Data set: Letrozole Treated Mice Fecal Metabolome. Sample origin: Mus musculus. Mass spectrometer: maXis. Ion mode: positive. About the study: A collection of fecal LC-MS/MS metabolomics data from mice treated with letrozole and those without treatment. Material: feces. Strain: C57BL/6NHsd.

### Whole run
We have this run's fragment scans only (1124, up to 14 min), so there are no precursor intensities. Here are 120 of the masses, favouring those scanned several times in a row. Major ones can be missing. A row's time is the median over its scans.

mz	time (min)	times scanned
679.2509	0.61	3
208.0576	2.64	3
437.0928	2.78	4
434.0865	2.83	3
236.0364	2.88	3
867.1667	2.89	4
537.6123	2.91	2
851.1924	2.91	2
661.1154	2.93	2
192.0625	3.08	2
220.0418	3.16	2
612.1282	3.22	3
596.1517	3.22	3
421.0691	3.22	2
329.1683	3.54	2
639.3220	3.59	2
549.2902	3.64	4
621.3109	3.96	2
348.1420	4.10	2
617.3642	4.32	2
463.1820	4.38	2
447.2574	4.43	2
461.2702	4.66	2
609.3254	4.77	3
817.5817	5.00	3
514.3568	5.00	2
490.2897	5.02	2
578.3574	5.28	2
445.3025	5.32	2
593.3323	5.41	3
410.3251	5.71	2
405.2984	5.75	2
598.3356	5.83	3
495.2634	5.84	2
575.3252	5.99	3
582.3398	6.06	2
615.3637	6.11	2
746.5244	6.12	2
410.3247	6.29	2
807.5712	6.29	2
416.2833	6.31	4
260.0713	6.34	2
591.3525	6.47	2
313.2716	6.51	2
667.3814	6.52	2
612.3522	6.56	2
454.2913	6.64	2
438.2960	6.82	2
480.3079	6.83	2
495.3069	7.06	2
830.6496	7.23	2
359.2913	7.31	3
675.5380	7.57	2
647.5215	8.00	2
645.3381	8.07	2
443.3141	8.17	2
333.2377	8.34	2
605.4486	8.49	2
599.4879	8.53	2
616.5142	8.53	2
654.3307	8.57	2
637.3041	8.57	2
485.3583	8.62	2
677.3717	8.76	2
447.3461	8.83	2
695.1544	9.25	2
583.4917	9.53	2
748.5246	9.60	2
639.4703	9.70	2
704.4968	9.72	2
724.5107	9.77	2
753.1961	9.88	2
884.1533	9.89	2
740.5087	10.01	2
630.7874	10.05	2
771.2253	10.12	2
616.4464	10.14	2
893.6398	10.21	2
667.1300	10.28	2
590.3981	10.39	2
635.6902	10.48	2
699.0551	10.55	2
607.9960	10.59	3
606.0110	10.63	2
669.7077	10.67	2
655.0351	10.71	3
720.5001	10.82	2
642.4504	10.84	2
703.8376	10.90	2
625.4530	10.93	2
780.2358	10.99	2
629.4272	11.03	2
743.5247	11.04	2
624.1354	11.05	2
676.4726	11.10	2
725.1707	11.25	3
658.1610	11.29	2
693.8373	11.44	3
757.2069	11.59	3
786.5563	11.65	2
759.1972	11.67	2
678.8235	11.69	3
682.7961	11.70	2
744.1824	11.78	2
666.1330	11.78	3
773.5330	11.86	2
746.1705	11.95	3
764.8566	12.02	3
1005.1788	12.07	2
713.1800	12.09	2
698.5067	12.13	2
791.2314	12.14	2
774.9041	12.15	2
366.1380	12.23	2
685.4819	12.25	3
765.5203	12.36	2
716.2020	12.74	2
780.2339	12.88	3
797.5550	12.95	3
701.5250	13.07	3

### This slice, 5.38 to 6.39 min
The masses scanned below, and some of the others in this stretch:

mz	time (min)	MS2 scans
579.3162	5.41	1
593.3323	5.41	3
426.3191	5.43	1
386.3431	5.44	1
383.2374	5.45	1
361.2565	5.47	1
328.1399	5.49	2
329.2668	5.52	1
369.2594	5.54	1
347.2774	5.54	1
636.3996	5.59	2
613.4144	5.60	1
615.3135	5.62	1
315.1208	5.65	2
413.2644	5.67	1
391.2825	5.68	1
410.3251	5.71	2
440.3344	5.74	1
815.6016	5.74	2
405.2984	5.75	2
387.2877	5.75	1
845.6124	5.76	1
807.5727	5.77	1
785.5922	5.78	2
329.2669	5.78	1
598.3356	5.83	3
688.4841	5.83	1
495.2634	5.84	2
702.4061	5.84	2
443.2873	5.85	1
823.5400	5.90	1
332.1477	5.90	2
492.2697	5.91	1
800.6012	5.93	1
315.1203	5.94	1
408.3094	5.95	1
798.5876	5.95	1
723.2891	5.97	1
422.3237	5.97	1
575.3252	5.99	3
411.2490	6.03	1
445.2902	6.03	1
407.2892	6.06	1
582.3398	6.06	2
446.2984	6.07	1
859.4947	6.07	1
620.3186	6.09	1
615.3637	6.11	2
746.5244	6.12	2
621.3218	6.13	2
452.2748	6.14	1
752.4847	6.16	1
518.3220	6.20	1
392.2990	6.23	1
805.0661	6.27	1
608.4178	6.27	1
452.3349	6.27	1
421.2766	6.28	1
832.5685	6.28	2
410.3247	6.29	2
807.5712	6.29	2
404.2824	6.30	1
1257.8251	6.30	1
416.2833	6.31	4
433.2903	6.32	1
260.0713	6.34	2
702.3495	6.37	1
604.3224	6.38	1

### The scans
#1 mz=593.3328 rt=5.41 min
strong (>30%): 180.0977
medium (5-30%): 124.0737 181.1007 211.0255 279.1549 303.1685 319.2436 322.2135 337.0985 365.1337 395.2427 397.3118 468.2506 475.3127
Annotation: Ion C33H45N4O6+, likely [M+H]+ of C33H44N4O6; structure open. Confidence 0.88. Class: Tetrapyrroles and derivatives.
Possible structures for C33H44N4O6 [M+H]+ (probability): Urobilinogen, CCC1=C(C)C(Cc2[nH]c(Cc3[nH]c(CC4NC(=O)C(C)=C4CC)c(C)c3CCC(=O)O)c(CCC(=O)O)c2C)NC1=O, p=0.46 | CCC1=C(C)C(Cc2[nH]c(Cc3[nH]c(CC4NC(=O)C(CC)=C4C)c(C)c3CCC(=O)O)c(CCC(=O)O)c2C)NC1=O, p=0.03 | not listed, p=0.51
Assigned peaks: 468.2506: C31H34NO3+ | 395.2427: C28H31N2+ loss of C5H14N2O6 | 365.1337: C22H21O5+ | 322.2135: C22H28NO+ | 303.1685: C17H23N2O3+ | 279.1549: C16H23O4+ | 124.0737: C7H10NO+

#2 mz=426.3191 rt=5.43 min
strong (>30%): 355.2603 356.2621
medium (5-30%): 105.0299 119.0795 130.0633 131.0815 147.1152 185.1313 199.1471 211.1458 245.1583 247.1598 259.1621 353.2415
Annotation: [M+NH4]+ of C24H40O5; best candidate, uncertain: cholic acid, CC(CCC(=O)O)C1CCC2C3C(O)CC4CC(O)CCC4(C)C3CC(O)C12C. Much of the strong signal is not assigned to this ion.

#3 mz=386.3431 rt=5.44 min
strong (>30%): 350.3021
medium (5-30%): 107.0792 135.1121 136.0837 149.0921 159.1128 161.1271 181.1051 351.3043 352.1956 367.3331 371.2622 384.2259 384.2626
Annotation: Low-mass fragments fit 107.0792 C3H11N2O2+.

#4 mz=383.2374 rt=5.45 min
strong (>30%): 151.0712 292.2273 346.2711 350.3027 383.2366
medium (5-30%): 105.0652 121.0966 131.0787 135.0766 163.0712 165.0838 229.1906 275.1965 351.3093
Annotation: Unknown.

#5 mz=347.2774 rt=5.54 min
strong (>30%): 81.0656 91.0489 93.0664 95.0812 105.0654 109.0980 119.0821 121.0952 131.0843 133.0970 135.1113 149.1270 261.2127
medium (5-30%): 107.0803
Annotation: Low-mass fragments fit 131.0843 C10H11+, 121.0952 C4H13N2O2+.

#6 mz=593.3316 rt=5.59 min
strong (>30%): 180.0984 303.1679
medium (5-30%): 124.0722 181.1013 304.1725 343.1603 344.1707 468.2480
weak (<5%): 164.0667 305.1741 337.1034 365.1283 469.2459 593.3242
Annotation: Ion C33H45N4O6+, likely [M+H]+ of C33H44N4O6; structure open. Confidence 0.98. Class: Tetrapyrroles and derivatives.
Possible structures for C33H44N4O6 [M+H]+ (probability): Urobilinogen, CCC1=C(C)C(Cc2[nH]c(Cc3[nH]c(CC4NC(=O)C(C)=C4CC)c(C)c3CCC(=O)O)c(CCC(=O)O)c2C)NC1=O, p=0.47 | CCC1=C(C)C(Cc2[nH]c(Cc3[nH]c(CC4NC(=O)C(CC)=C4C)c(C)c3CCC(=O)O)c(CCC(=O)O)c2C)NC1=O, p=0.14 | not listed, p=0.39
Assigned peaks: 593.3242: C33H45N4O6+ (precursor) | 469.2459: C30H33N2O3+ | 468.2480: C31H34NO3+ | 344.1707: C22H22N3O+ | 343.1603: C19H23N2O4+ | 303.1679: C17H23N2O3+

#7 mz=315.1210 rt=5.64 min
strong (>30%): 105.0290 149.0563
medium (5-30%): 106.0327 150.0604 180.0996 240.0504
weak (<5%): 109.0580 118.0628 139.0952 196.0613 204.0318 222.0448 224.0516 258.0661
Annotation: Ion formula C18H19O5+; adduct and structure open. A better scan would help confirm this. Much of the strong signal is not assigned to this ion.

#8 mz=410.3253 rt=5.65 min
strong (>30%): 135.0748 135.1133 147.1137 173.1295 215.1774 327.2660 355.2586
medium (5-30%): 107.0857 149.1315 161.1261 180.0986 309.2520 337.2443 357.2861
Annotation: Ion formula C24H44NO4+; adduct and structure open. A better scan would help confirm this. Much of the strong signal is not assigned to this ion.

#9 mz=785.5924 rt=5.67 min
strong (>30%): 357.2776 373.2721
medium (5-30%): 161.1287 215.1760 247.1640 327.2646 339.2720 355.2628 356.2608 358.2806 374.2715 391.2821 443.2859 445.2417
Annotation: Ion formula C48H81O8+; adduct and structure open. A better scan would help confirm this.

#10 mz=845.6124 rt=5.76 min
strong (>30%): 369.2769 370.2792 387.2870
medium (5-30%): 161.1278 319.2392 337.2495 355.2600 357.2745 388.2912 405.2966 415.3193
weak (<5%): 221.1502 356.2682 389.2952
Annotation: Ion formula C50H85O10+; adduct and structure open. Confidence 0.99. Class: Steroids and steroid derivatives.
Assigned peaks: 405.2966: C25H41O4+ | 387.2870: C25H39O3+ | 369.2769: C25H37O2+ | 357.2745: C24H37O2+ | 355.2600: C24H35O2+ | 337.2495: C24H33O+ | 319.2392: C24H31+

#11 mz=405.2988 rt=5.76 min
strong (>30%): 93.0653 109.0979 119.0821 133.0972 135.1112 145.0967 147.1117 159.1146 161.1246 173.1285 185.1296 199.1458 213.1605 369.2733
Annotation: Ion formula C25H41O4+; adduct and structure open. A better scan would help confirm this. Much of the strong signal is not assigned to this ion.

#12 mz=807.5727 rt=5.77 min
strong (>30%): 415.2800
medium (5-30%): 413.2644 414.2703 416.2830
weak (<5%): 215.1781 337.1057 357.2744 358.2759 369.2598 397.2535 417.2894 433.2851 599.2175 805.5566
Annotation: Ion formula C48H80NaO8+; adduct and structure open. Confidence 1.00.

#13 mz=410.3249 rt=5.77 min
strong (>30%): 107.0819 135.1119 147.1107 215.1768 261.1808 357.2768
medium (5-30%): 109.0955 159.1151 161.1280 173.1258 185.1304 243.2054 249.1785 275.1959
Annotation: Ion formula C24H44NO4+; adduct and structure open. Much of the strong signal is not assigned to this ion.

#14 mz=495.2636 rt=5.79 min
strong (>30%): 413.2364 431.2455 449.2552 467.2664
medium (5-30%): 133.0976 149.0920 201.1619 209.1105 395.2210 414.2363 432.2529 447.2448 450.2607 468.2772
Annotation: Candidate ion formulas, none certain: C20H39N4O10+ 0.14. Neutral losses: CO to 467.2664, CH2O2 to 449.2552, CH2O2 + H2O to 431.2455.

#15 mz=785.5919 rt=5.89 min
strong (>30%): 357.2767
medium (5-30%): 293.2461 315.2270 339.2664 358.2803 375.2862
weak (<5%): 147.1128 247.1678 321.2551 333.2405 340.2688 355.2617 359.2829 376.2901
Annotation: Ion formula C48H81O8+; adduct and structure open. Confidence 1.00. Class: Steroids and steroid derivatives.
Assigned peaks: 375.2862: C24H39O3+ | 357.2767: C24H37O2+ | 339.2664: C24H35O+ | 315.2270: C21H31O2+ | 293.2461: C19H33O2+

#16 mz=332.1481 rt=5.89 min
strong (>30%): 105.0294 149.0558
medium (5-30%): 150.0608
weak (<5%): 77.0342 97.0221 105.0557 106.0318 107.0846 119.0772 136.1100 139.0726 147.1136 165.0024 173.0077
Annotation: Ion formula C18H22NO5+; adduct and structure open. This ion alone may not settle the call. Much of the strong signal is not assigned to this ion.

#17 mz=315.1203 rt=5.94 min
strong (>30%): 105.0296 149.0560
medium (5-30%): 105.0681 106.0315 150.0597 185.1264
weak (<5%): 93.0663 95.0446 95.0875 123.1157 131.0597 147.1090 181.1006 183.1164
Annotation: Ion formula C18H19O5+; adduct and structure open. A better scan would help confirm this. Much of the strong signal is not assigned to this ion.

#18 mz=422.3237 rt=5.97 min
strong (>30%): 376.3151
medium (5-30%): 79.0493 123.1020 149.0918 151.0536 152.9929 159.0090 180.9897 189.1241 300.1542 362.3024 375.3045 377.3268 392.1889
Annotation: Candidate ion formulas, none certain: C25H44NO4+ 0.63. Top candidate: [M+H]+ of C25H43NO4. Under C25H44NO4+: assigned ions: 376.3151 C24H42NO2+, 362.3024 C23H40NO2+, 189.1241 C13H17O+, 151.0536 C12H7+. Neutral losses: CH2O2 to 376.3151.

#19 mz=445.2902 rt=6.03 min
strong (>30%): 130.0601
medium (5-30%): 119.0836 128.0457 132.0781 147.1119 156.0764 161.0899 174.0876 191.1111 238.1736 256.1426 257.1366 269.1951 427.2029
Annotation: Low-mass fragments fit 161.0899 C6H13N2O3+, 119.0836 C9H11+.

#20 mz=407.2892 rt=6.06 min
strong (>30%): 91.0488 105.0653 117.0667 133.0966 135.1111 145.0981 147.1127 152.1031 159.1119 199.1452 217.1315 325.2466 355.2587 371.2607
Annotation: Low-mass fragments fit 135.1111 C5H15N2O2+.

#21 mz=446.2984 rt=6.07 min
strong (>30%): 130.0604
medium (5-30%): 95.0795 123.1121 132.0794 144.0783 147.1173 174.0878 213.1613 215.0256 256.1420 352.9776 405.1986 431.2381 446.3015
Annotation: Low-mass fragments fit 132.0794 C9H10N+.

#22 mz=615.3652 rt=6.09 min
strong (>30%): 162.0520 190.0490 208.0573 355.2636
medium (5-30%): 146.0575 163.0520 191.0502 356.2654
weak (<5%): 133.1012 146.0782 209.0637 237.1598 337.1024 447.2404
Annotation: Tentative composition C34H51N2O8+. Confidence 0.65. Class: Steroids and steroid derivatives.
Assigned peaks: 337.1024: C20H17O5+ | 237.1598: C18H21+ | 209.0637: C7H13O7+ | 208.0573: C10H10NO4+ | 190.0490: C10H8NO3+ | 163.0520: C13H7+ | 162.0520: C9H8NO2+ | 146.0575: C9H8NO+

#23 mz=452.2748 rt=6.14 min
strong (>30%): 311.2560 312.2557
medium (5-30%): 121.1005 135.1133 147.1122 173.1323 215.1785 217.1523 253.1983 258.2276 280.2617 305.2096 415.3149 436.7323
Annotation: Fragments are those of a lysophosphatidylethanolamine. Mass fits LPE 16:1, C21H42NO7P, as [M+H]+.
Assigned peaks: 311.2560: C19H35O3+ loss of C2H8NO4P | 305.2096: C19H29O3+ | 280.2617: C18H34NO+ loss of C3H9O6P | 215.1785: C16H23+ | 121.1005: C9H13+

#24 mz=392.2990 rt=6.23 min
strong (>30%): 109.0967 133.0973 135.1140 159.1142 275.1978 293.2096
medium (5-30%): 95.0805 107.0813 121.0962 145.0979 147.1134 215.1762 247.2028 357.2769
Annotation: No confident match or formula.

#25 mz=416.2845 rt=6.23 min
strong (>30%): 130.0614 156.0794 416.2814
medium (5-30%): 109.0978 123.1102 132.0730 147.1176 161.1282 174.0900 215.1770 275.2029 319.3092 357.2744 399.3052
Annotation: Low-mass fragments fit 156.0794 C11H10N+.

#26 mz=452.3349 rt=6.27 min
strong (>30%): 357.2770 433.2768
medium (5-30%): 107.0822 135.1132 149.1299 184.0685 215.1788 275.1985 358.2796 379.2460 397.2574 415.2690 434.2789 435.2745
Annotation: Tentatively CC(=O)OC1CCC2(C)C(CCC3C2CC(O)C2(C)C(C(C)CCC(=O)O)CCC32)C1 or a related isomer (C26H42O5, [M+NH4]+). Much of the strong signal is not assigned to this ion.

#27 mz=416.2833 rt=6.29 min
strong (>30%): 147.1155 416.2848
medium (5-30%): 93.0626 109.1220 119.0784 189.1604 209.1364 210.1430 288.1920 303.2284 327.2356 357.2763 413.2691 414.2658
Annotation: Low-mass fragments fit 147.1155 C11H15+.

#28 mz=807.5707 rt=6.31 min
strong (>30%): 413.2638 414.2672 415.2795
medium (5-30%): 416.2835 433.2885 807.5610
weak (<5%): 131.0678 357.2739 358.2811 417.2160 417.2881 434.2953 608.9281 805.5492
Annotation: Ion formula C48H80NaO8+; adduct and structure open. Confidence 1.00.

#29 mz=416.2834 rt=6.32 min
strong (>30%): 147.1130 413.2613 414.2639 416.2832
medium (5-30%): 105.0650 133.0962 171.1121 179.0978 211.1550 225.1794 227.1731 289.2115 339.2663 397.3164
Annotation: No confident match or formula.

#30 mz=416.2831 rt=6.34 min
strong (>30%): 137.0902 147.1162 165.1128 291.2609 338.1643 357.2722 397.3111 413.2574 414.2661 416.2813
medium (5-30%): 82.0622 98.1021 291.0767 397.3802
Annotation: Low-mass fragments fit 147.1162 C11H15+.

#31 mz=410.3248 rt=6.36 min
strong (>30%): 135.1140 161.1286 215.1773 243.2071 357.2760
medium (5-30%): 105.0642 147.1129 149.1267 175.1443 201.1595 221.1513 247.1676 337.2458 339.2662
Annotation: Ion formula C24H44NO4+; adduct and structure open. A better scan would help confirm this. Much of the strong signal is not assigned to this ion.

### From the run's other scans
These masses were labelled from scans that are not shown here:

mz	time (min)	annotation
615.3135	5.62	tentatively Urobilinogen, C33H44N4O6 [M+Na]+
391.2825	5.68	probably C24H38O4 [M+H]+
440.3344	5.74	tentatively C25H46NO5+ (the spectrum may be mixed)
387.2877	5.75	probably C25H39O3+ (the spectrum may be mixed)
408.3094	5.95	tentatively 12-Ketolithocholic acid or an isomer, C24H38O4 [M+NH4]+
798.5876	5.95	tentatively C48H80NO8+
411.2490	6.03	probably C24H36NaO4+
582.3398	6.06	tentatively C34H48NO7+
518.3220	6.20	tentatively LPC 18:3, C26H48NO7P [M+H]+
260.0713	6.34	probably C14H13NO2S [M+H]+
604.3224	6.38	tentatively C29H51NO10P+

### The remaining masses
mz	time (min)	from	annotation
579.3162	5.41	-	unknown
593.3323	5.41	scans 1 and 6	probably C33H44N4O6 [M+H]+
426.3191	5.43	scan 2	tentatively cholic acid, C24H40O5 [M+NH4]+ (the spectrum may be mixed)
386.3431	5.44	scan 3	unknown
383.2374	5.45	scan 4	unknown
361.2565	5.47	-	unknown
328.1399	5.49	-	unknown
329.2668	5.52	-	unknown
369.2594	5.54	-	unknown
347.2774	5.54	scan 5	unknown
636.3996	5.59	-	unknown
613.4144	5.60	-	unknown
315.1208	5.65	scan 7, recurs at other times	probably C18H19O5+ (the spectrum may be mixed) (perhaps background, or a peak's tail)
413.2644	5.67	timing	probably [M+Na]+ of the molecule that gives 391.2825 (C24H38O4)
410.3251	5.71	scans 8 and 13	probably C24H44NO4+ (the spectrum may be mixed)
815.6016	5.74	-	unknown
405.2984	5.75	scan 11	probably C25H41O4+ (the spectrum may be mixed)
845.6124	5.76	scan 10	C50H85O10+
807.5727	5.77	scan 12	C48H80NaO8+
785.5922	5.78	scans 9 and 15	probably C48H81O8+
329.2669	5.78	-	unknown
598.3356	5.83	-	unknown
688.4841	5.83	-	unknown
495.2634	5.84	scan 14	unknown
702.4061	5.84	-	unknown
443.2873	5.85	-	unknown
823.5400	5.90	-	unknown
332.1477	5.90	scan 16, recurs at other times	probably C18H22NO5+ (the spectrum may be mixed) (perhaps background, or a peak's tail)
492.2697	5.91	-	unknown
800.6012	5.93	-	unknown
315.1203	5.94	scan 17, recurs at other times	probably C18H19O5+ (the spectrum may be mixed) (perhaps background, or a peak's tail)
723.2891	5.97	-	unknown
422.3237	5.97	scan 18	unknown
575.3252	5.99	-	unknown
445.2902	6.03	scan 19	unknown
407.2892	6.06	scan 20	unknown
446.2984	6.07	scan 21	unknown
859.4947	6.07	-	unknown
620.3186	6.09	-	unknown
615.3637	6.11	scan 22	tentatively C34H51N2O8+
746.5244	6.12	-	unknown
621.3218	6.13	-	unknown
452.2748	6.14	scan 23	LPE 16:1, C21H42NO7P [M+H]+
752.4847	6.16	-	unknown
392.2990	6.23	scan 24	unknown
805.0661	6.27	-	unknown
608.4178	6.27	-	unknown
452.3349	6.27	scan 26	tentatively CC(=O)OC1CCC2(C)C(CCC3C2CC(O)C2(C)C(C(C)CCC(=O)O)CCC32)C1 or an isomer, C26H42O5 [M+NH4]+ (the spectrum may be mixed)
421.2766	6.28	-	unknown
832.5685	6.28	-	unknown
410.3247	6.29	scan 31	probably C24H44NO4+ (the spectrum may be mixed)
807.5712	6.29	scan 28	C48H80NaO8+
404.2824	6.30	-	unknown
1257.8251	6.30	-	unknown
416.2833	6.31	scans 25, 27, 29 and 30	unknown
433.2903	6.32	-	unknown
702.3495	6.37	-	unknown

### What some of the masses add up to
- At 5.68 min, 2 masses probably come from one molecule, C24H38O4: 391.2825 [M+H]+ and 413.2644 [M+Na]+.